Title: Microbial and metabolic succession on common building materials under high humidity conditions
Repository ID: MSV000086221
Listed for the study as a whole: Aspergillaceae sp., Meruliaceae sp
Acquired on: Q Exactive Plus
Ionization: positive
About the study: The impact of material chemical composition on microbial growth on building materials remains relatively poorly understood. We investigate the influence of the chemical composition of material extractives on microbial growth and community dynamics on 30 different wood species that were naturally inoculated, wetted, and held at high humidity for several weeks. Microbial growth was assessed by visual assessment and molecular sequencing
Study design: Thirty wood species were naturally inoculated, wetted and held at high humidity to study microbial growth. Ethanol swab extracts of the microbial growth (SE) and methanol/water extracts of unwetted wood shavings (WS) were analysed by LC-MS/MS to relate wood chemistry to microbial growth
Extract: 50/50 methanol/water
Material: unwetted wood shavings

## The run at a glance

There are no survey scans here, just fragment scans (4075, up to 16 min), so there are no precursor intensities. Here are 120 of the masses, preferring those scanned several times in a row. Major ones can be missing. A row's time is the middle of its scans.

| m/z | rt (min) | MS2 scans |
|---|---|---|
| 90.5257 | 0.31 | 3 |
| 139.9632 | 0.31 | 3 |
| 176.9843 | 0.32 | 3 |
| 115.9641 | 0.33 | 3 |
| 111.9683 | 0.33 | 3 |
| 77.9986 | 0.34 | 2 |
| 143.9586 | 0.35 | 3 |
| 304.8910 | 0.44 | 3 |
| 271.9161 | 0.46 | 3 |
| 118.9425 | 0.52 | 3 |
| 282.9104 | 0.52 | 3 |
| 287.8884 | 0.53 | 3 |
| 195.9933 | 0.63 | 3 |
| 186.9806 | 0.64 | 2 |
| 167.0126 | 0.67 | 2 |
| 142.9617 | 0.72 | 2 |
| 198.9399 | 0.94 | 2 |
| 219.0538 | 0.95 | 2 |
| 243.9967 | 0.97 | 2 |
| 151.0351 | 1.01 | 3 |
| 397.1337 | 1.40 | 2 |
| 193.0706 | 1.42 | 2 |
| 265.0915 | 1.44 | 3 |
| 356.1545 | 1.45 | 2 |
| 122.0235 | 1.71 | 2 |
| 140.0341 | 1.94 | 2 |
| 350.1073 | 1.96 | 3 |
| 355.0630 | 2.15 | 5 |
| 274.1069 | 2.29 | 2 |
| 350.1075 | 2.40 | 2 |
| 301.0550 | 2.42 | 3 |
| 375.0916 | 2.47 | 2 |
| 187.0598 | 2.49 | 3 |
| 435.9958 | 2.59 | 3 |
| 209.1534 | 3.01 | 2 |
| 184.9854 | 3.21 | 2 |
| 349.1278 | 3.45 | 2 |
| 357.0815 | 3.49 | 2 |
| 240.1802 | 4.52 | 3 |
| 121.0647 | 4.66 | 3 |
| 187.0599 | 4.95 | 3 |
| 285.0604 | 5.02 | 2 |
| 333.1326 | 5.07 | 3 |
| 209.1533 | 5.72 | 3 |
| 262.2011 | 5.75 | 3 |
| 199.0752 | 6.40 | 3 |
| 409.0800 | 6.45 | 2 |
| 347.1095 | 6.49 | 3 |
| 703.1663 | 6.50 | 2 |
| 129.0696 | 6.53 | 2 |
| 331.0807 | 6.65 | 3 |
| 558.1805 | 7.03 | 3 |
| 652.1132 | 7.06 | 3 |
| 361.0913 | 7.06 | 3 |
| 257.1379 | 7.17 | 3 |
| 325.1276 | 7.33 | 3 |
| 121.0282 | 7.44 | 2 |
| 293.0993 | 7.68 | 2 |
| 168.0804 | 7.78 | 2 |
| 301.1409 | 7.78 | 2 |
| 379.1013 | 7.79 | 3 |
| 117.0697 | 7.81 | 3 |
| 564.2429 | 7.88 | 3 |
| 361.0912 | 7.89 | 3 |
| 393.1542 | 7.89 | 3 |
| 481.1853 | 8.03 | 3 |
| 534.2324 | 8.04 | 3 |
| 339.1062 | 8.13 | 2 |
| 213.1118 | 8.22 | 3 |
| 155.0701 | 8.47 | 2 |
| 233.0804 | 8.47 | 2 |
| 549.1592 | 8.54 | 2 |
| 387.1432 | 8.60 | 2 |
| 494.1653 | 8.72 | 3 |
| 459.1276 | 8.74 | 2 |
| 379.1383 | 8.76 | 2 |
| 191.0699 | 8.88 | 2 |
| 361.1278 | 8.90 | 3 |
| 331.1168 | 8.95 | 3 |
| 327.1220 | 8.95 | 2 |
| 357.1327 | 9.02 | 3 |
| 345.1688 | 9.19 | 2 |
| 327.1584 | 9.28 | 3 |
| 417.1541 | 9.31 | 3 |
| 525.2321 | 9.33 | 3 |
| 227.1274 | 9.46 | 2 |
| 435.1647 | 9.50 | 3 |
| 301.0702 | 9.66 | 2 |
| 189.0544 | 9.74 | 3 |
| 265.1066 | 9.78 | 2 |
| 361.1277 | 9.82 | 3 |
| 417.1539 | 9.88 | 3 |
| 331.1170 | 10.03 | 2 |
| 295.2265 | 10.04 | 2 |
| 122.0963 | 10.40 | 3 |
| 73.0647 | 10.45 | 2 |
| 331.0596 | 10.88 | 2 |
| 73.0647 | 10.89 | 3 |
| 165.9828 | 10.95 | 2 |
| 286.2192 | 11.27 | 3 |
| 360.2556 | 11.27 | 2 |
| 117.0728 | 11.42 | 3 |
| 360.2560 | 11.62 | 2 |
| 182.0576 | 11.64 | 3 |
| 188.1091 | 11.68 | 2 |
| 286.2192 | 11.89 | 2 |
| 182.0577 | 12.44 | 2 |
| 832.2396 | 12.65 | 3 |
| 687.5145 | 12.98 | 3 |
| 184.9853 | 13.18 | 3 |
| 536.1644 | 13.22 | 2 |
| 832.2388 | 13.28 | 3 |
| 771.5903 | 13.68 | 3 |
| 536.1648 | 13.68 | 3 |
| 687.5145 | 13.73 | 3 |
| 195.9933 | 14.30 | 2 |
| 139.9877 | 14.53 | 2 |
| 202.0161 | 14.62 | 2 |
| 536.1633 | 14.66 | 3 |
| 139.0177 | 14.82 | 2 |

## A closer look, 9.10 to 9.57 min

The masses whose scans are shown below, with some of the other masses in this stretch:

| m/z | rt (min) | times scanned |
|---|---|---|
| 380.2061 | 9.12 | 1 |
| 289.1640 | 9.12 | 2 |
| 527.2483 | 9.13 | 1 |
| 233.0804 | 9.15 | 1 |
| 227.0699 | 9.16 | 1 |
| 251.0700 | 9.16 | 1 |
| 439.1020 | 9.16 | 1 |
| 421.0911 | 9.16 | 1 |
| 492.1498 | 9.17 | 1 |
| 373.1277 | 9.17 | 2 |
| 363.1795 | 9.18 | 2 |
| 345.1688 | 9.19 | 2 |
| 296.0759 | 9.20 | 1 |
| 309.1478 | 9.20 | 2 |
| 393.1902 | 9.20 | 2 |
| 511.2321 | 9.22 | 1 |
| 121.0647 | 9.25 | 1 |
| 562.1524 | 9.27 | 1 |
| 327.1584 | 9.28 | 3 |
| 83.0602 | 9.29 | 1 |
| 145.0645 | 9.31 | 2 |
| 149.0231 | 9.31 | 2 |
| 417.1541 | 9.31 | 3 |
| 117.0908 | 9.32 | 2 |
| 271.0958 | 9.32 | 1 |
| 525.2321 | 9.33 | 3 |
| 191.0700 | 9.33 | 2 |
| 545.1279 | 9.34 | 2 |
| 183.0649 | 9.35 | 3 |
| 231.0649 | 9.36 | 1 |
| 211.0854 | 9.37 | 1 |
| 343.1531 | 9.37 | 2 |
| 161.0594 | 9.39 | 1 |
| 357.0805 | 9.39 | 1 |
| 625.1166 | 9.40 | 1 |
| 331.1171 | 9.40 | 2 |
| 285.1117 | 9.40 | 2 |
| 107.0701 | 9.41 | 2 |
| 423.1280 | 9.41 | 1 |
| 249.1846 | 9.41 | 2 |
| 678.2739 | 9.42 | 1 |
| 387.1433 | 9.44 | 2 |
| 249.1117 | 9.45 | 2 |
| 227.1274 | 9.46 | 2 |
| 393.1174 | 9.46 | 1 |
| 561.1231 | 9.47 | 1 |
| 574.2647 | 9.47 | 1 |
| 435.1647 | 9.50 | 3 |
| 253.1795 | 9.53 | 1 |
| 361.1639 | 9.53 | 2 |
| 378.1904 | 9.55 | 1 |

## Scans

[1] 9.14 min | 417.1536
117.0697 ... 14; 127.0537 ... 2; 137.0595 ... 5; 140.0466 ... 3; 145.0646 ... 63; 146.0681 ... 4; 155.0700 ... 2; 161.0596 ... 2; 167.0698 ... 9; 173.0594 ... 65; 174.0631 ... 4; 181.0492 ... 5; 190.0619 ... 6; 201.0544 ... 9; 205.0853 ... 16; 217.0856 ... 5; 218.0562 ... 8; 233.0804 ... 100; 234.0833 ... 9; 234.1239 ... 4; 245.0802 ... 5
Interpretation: Ion C22H25O8+, likely [M+H]+ of C22H24O8; structure open. Confidence 0.86.
Peaks:
- 117.0697 C9H9+
- 137.0595 C8H9O2+
- 145.0646 C10H9O+
- 167.0698 C9H11O3+
- 173.0594 C11H9O2+
- 181.0492 C9H9O4+
- 201.0544 C12H9O3+
- 205.0853 C12H13O3+
- 217.0856 C13H13O3+
- 233.0804 C13H13O4+
- 245.0802 C14H13O4+

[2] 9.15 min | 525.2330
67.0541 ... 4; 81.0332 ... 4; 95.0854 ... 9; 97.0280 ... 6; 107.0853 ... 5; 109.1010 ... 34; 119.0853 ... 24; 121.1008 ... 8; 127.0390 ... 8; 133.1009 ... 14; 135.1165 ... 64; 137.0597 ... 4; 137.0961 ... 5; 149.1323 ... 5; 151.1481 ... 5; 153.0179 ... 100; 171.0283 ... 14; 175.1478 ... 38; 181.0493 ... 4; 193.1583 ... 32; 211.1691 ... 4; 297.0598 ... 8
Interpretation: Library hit: CC1=C(CCC(C)OC2OC(COC(=O)c3cc(O)c(O)c(O)c3)C(O)C(O)C2O)C(C)(C)CC(=O)C1; C26H36O11; [M+H]+. Regioisomers cannot be ruled out by MS2.
Peaks:
- 81.0332 C5H5O+
- 95.0854 C7H11+
- 97.0280 C5H5O2+
- 107.0853 C8H11+
- 109.1010 C8H13+
- 119.0853 C9H11+
- 121.1008 C9H13+
- 127.0390 C6H7O3+
- 133.1009 C10H13+
- 135.1165 C10H15+
- 137.0961 C9H13O+
- 149.1323 C11H17+
- 151.1481 C11H19+
- 153.0179 C7H5O4+
- 171.0283 C7H7O5+
- 175.1478 C13H19+
- 193.1583 C13H21O+
- 211.1691 C13H23O2+
- 297.0598 C13H13O8+

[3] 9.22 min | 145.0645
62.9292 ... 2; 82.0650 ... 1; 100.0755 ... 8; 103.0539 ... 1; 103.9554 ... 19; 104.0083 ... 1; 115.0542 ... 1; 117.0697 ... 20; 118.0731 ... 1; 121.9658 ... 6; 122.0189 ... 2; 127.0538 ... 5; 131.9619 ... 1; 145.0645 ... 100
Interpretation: The ion is C10H9O+. Possibly formed in the source.

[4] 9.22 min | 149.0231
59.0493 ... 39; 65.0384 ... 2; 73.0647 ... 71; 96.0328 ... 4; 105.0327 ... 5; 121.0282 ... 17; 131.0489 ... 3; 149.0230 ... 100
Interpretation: The ion is C8H5O3+. Possibly formed in the source.

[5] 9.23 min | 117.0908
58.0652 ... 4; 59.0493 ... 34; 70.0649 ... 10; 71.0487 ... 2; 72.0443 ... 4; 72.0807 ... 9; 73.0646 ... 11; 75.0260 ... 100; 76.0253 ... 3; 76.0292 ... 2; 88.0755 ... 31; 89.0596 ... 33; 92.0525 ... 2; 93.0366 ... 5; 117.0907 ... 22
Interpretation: Best ion formula, uncertain: C6H13O2+.

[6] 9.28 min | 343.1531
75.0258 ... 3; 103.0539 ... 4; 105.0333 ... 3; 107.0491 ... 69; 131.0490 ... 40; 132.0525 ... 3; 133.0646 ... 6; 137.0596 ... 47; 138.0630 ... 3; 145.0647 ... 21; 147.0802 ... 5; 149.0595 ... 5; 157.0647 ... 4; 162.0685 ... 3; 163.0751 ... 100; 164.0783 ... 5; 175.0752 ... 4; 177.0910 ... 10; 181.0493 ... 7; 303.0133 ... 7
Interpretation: Ion C20H23O5+, likely [M+H]+ of C20H22O5; structure open. Confidence 0.71.
Peaks:
- 107.0491 C7H7O+
- 131.0490 C9H7O+
- 133.0646 C9H9O+
- 137.0596 C8H9O2+
- 145.0647 C10H9O+
- 147.0802 C10H11O+
- 149.0595 C9H9O2+
- 163.0751 C10H11O2+
- 175.0752 C11H11O2+
- 177.0910 C11H13O2+
- 181.0493 C9H9O4+

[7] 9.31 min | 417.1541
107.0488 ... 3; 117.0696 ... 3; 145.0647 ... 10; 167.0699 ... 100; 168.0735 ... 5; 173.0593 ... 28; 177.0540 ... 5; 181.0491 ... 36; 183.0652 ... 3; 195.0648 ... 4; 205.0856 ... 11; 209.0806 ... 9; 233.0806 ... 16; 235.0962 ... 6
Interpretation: The ion is C22H25O8+. Confidence 1.00. Class: Furanoid lignans.
Peaks:
- 145.0647 C10H9O+
- 167.0699 C9H11O3+
- 173.0593 C11H9O2+
- 177.0540 C10H9O3+
- 181.0491 C9H9O4+
- 205.0856 C12H13O3+
- 209.0806 C11H13O4+
- 233.0806 C13H13O4+
- 235.0962 C13H15O4+

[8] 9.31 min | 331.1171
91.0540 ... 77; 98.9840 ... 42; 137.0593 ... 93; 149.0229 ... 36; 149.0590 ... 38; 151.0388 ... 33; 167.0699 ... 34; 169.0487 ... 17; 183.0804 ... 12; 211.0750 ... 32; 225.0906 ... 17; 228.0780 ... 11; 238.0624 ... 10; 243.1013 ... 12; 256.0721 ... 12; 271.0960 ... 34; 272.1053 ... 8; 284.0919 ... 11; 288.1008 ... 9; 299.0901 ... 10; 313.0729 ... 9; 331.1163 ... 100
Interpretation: Ion C18H19O6+, likely [M+H]+ of C18H18O6; structure open. Confidence 0.83.
Peaks:
- 91.0540 C7H7+
- 137.0593 C8H9O2+
- 149.0229 C8H5O3+
- 149.0590 C9H9O2+
- 151.0388 C8H7O3+
- 167.0699 C9H11O3+
- 169.0487 C8H9O4+
- 183.0804 C13H11O+
- 211.0750 C14H11O2+
- 225.0906 C15H13O2+
- 228.0780 C14H12O3+•
- 238.0624 C15H10O3+•
- 243.1013 C15H15O3+ (loss of C3H4O3)
- 256.0721 C15H12O4+•
- 271.0960 C16H15O4+ (loss of C2H4O2)
- 299.0901 C17H15O5+ (loss of CH4O)
- 331.1163 precursor

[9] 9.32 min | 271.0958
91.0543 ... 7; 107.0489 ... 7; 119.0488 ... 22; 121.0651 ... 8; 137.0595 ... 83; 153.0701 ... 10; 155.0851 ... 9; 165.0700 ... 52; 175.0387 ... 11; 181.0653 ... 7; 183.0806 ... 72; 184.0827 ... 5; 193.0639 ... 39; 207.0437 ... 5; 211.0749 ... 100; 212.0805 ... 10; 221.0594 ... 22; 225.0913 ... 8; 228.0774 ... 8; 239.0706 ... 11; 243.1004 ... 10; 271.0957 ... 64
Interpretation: Tentatively COc1cc(C=Cc2ccc(O)c(C=O)c2)ccc1O or a related isomer (C16H14O4, [M+H]+). Confidence 0.51. Class: Stilbenes.
Possible structures for C16H14O4 [M+H]+ (probability):
- COc1cc(C=Cc2ccc(O)c(C=O)c2)ccc1O, p=0.18
- COc1cc(C=Cc2ccc(O)cc2)cc(C=O)c1O (in silico), p=0.03
- none of these, p=0.79
Peaks:
- 91.0543 C7H7+
- 107.0489 C7H7O+
- 119.0488 C8H7O+
- 121.0651 C8H9O+
- 137.0595 C8H9O2+
- 153.0701 C12H9+
- 155.0851 C12H11+
- 165.0700 C13H9+
- 175.0387 C10H7O3+ (loss of C6H8O)
- 181.0653 C13H9O+ (loss of C3H6O3)
- 183.0806 C13H11O+ (loss of C3H4O3)
- 193.0639 C14H9O+ (loss of C2H6O3)
- 211.0749 C14H11O2+ (loss of C2H4O2)
- 221.0594 C15H9O2+
- 225.0913 C15H13O2+ (loss of CH2O2)
- 239.0706 C15H11O3+ (loss of CH4O)
- 243.1004 C15H15O3+ (loss of CO)
- 271.0957 precursor

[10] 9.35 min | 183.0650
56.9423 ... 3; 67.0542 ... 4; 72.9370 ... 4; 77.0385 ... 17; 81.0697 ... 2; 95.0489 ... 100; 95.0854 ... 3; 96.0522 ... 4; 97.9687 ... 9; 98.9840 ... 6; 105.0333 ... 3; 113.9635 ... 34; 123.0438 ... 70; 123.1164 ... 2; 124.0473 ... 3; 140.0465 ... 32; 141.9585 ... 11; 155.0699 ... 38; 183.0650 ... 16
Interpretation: Ion C9H11O4+, likely [M+H]+ of C9H10O4; structure open. Confidence 0.99.
Possible structures for C9H10O4 [M+H]+ (probability):
- Syringaldehyde, COc1cc(C=O)cc(OC)c1O, p=0.38
- none of these, p=0.62
Peaks:
- 77.0385 C6H5+
- 95.0489 C6H7O+ (loss of C3H4O3)
- 123.0438 C7H7O2+ (loss of C2H4O2)
- 140.0465 C7H8O3+•
- 155.0699 C8H11O3+ (loss of CO)
- 183.0650 precursor

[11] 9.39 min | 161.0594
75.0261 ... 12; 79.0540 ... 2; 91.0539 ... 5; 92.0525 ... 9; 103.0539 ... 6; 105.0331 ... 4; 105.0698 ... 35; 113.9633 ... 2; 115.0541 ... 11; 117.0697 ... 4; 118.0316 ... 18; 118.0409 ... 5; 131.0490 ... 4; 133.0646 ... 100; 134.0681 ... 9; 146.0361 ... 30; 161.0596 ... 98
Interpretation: The ion is C10H9O2+. Confidence 1.00.
Peaks:
- 91.0539 C7H7+ (loss of C3H2O2)
- 103.0539 C8H7+ (loss of C2H2O2)
- 105.0698 C8H9+ (loss of C2O2)
- 115.0541 C9H7+ (loss of CH2O2)
- 133.0646 C9H9O+ (loss of CO)
- 146.0361 C9H6O2+•
- 161.0596 precursor

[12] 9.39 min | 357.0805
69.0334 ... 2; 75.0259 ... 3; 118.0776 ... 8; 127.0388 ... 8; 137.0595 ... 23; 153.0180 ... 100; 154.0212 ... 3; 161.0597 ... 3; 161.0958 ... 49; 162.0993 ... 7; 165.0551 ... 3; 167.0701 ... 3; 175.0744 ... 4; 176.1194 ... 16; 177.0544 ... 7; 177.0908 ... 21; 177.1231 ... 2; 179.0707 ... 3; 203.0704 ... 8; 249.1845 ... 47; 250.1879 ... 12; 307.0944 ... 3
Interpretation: Best ion formula, uncertain: C15H17O10+. Confidence 0.81.
Peaks:
- 127.0388 C6H7O3+
- 137.0595 C8H9O2+
- 153.0180 C7H5O4+
- 161.0958 C11H13O+
- 175.0744 C11H11O2+
- 177.0544 C10H9O3+
- 177.0908 C11H13O2+
- 203.0704 C12H11O3+

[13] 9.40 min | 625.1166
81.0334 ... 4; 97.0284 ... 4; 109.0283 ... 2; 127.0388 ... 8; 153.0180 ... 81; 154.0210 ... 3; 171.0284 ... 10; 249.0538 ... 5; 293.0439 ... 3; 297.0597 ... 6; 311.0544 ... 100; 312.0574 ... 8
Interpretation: By mass alone: 171.0284 C7H7O5+, 127.0388 C6H7O3+. Tentative formulas, best first: C30H25O15+, score 0.33; C28H26NaO15+, score 0.09. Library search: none.

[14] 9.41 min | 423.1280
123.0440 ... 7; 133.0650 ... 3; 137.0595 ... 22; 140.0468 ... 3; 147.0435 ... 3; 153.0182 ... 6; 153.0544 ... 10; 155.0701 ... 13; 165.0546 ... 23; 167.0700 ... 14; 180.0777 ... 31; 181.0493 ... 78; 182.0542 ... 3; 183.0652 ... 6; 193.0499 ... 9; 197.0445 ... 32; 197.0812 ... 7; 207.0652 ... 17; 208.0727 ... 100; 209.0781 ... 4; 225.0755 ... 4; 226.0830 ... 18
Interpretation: Ion C20H23O10+, likely [M+H]+ of C20H22O10; structure open. Confidence 0.97.
Possible structures for C20H22O10 [M+H]+ (probability):
- COc1cc(C(=O)C(CO)Oc2c(OC)cc(C(=O)O)cc2OC)cc(OC)c1O, p=0.47
- none of these, p=0.53
Peaks:
- 123.0440 C7H7O2+
- 137.0595 C8H9O2+
- 153.0182 C7H5O4+
- 153.0544 C8H9O3+
- 155.0701 C8H11O3+
- 165.0546 C9H9O3+
- 167.0700 C9H11O3+
- 180.0777 C10H12O3+•
- 181.0493 C9H9O4+
- 183.0652 C9H11O4+
- 193.0499 C10H9O4+
- 197.0445 C9H9O5+
- 197.0812 C10H13O4+
- 207.0652 C11H11O4+
- 208.0727 C11H12O4+•
- 226.0830 C11H14O5+•

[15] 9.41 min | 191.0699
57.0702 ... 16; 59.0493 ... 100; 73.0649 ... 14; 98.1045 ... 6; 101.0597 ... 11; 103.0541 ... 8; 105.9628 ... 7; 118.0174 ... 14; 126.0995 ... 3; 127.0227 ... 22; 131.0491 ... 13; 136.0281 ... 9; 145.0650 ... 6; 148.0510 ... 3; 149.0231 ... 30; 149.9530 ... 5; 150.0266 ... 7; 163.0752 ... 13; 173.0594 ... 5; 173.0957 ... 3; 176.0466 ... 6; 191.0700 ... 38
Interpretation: The ion is C11H11O3+. Confidence 0.97.
Peaks:
- 59.0493 C3H7O+
- 103.0541 C8H7+ (loss of C3H4O3)
- 131.0491 C9H7O+ (loss of C2H4O2)
- 145.0650 C10H9O+ (loss of CH2O2)
- 149.0231 C8H5O3+ (loss of C3H6)
- 163.0752 C10H11O2+ (loss of CO)
- 173.0594 C11H9O2+ (loss of H2O)
- 191.0700 precursor

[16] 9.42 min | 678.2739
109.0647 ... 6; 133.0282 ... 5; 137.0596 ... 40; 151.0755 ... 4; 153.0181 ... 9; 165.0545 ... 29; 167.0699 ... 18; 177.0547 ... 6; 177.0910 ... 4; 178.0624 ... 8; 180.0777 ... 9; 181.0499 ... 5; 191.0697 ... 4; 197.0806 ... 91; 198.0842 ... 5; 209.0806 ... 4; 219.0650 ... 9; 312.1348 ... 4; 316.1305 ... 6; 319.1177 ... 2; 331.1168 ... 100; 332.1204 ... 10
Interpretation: Ion C33H44NO14+, likely [M+NH4]+ of C33H40O14; structure open. Confidence 0.97. Class: Furanoid lignans.
Peaks:
- 109.0647 C7H9O+
- 133.0282 C8H5O2+
- 137.0596 C8H9O2+
- 153.0181 C7H5O4+
- 165.0545 C9H9O3+
- 167.0699 C9H11O3+
- 177.0547 C10H9O3+
- 181.0499 C9H9O4+
- 191.0697 C11H11O3+
- 197.0806 C10H13O4+
- 219.0650 C12H11O4+
- 331.1168 C18H19O6+

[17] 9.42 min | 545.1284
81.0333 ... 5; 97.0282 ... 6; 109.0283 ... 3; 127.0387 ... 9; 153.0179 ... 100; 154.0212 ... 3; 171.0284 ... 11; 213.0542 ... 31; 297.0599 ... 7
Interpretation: The ion is C26H25O13+. Confidence 0.99.
Peaks:
- 81.0333 C5H5O+
- 97.0282 C5H5O2+
- 127.0387 C6H7O3+
- 153.0179 C7H5O4+
- 171.0284 C7H7O5+
- 213.0542 C13H9O3+
- 297.0599 C13H13O8+

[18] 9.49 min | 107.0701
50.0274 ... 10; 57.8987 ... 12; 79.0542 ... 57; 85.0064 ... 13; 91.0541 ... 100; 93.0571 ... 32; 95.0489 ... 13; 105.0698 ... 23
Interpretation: The ion is C4H11O3+. This scan alone may not settle the call. Much of the strong signal is not assigned to this ion.

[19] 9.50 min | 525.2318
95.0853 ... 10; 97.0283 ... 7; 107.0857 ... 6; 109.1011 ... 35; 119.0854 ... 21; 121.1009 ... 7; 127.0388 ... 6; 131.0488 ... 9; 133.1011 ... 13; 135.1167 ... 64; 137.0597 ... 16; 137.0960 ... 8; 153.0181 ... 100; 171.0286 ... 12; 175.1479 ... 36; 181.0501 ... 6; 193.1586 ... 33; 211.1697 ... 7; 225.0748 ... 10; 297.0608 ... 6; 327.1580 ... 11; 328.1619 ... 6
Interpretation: Level 3: C26H36O11 | [M+H]+ | CC1=C(CCC(C)OC2OC(COC(=O)c3cc(O)c(O)c(O)c3)C(O)C(O)C2O)C(C)(C)CC(=O)C1 or isomer.
Peaks:
- 95.0853 C7H11+
- 97.0283 C5H5O2+
- 107.0857 C8H11+
- 109.1011 C8H13+
- 119.0854 C9H11+
- 121.1009 C9H13+
- 127.0388 C6H7O3+
- 133.1011 C10H13+
- 135.1167 C10H15+
- 137.0960 C9H13O+
- 153.0181 C7H5O4+
- 171.0286 C7H7O5+
- 175.1479 C13H19+
- 193.1586 C13H21O+
- 211.1697 C13H23O2+
- 297.0608 C13H13O8+

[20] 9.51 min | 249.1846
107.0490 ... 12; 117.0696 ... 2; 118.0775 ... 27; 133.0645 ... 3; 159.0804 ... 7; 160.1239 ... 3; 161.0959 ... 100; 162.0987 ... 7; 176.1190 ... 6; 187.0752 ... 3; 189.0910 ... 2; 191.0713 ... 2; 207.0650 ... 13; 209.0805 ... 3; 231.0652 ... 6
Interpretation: Ion C16H25O2+, likely [M+H]+ of C16H24O2; structure open. Confidence 0.75.
Peaks:
- 107.0490 C7H7O+
- 118.0775 C9H10+•
- 161.0959 C11H13O+ (loss of C5H12O)

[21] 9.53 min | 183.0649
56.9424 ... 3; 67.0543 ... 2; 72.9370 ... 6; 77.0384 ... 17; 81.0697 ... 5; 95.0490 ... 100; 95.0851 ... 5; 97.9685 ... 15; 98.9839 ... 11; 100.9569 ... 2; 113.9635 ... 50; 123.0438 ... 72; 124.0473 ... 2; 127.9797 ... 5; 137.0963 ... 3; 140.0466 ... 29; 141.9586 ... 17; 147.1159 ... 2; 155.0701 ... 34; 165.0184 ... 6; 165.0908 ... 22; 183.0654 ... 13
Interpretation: Ion C9H11O4+, likely [M+H]+ of C9H10O4; structure open. Confidence 0.99.
Possible structures for C9H10O4 [M+H]+ (probability):
- Syringaldehyde, COc1cc(C=O)cc(OC)c1O, p=0.38
- none of these, p=0.62
Peaks:
- 77.0384 C6H5+
- 81.0697 C6H9+
- 95.0490 C6H7O+ (loss of C3H4O3)
- 95.0851 C7H11+ (loss of C2O4)
- 123.0438 C7H7O2+ (loss of C2H4O2)
- 140.0466 C7H8O3+•
- 155.0701 C8H11O3+ (loss of CO)
- 183.0654 precursor

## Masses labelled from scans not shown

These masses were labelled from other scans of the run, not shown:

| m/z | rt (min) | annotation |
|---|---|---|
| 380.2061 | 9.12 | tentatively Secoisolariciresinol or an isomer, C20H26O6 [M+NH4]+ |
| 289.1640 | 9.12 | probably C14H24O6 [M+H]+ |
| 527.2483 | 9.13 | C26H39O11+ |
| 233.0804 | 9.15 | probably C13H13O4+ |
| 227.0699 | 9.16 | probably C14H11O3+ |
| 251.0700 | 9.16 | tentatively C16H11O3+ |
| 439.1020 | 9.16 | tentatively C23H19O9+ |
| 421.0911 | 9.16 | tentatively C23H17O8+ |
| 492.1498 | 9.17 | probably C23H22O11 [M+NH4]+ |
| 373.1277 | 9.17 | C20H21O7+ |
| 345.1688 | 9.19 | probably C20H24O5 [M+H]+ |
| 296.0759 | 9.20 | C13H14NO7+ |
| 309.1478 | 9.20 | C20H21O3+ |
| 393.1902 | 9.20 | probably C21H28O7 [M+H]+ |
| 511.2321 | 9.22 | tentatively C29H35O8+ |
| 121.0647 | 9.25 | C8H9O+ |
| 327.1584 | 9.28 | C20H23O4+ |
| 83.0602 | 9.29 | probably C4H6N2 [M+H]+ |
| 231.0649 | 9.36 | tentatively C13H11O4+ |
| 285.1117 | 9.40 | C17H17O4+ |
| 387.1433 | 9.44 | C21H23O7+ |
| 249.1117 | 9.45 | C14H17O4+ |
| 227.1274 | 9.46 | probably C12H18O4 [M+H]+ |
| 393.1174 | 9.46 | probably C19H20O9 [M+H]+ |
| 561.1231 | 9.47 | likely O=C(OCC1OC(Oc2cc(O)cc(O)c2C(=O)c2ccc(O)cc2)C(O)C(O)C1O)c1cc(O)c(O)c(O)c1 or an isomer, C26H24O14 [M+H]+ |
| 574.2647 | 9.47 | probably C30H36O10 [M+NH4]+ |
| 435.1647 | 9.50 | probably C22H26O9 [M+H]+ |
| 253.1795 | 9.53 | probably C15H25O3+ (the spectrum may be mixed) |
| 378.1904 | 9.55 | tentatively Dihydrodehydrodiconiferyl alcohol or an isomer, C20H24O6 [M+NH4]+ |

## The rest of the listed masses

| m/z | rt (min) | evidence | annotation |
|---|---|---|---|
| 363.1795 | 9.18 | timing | probably [M+H]+ of the molecule that gives 380.2061 (tentatively Secoisolariciresinol or an isomer) |
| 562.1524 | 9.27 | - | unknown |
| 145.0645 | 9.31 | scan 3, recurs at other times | probably C10H9O+ (perhaps background, or a peak's tail) |
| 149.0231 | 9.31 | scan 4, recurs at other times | probably C8H5O3+ (perhaps background, or a peak's tail) |
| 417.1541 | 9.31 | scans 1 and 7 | probably C22H24O8 [M+H]+ |
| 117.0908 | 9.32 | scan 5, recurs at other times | tentatively C6H13O2+ (perhaps background, or a peak's tail) |
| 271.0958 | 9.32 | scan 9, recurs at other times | tentatively COc1cc(C=Cc2ccc(O)c(C=O)c2)ccc1O or an isomer, C16H14O4 [M+H]+ (perhaps background, or a peak's tail) |
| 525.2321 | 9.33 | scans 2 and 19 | putatively CC1=C(CCC(C)OC2OC(COC(=O)c3cc(O)c(O)c(O)c3)C(O)C(O)C2O)C(C)(C)CC(=O)C1 or an isomer, C26H36O11 [M+H]+ |
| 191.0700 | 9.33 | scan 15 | C11H11O3+ |
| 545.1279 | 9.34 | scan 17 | C26H25O13+ |
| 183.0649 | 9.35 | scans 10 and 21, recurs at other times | probably C9H10O4 [M+H]+ (perhaps background, or a peak's tail) |
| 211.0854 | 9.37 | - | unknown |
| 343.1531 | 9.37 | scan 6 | probably C20H22O5 [M+H]+ |
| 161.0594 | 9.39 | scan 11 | C10H9O2+ |
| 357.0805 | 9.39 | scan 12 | tentatively C15H17O10+ |
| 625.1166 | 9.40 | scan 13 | unknown |
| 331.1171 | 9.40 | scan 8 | probably C18H18O6 [M+H]+ |
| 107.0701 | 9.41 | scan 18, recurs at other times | probably C4H11O3+ (the spectrum may be mixed) (perhaps background, or a peak's tail) |
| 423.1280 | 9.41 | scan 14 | probably C20H22O10 [M+H]+ |
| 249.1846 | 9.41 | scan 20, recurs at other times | probably C16H24O2 [M+H]+ (perhaps background, or a peak's tail) |
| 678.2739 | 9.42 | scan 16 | probably C33H40O14 [M+NH4]+ |
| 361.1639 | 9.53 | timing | probably [M+H]+ of the molecule that gives 378.1904 (tentatively Dihydrodehydrodiconiferyl alcohol or an isomer) |

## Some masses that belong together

- At 9.12 min, 2 masses probably come from one molecule, tentatively Secoisolariciresinol or an isomer (C20H26O6): 380.2061 [M+NH4]+ and 363.1795 [M+H]+.
- At 9.55 min, 2 masses probably come from one molecule, tentatively Dihydrodehydrodiconiferyl alcohol or an isomer (C20H24O6): 378.1904 [M+NH4]+ and 361.1639 [M+H]+.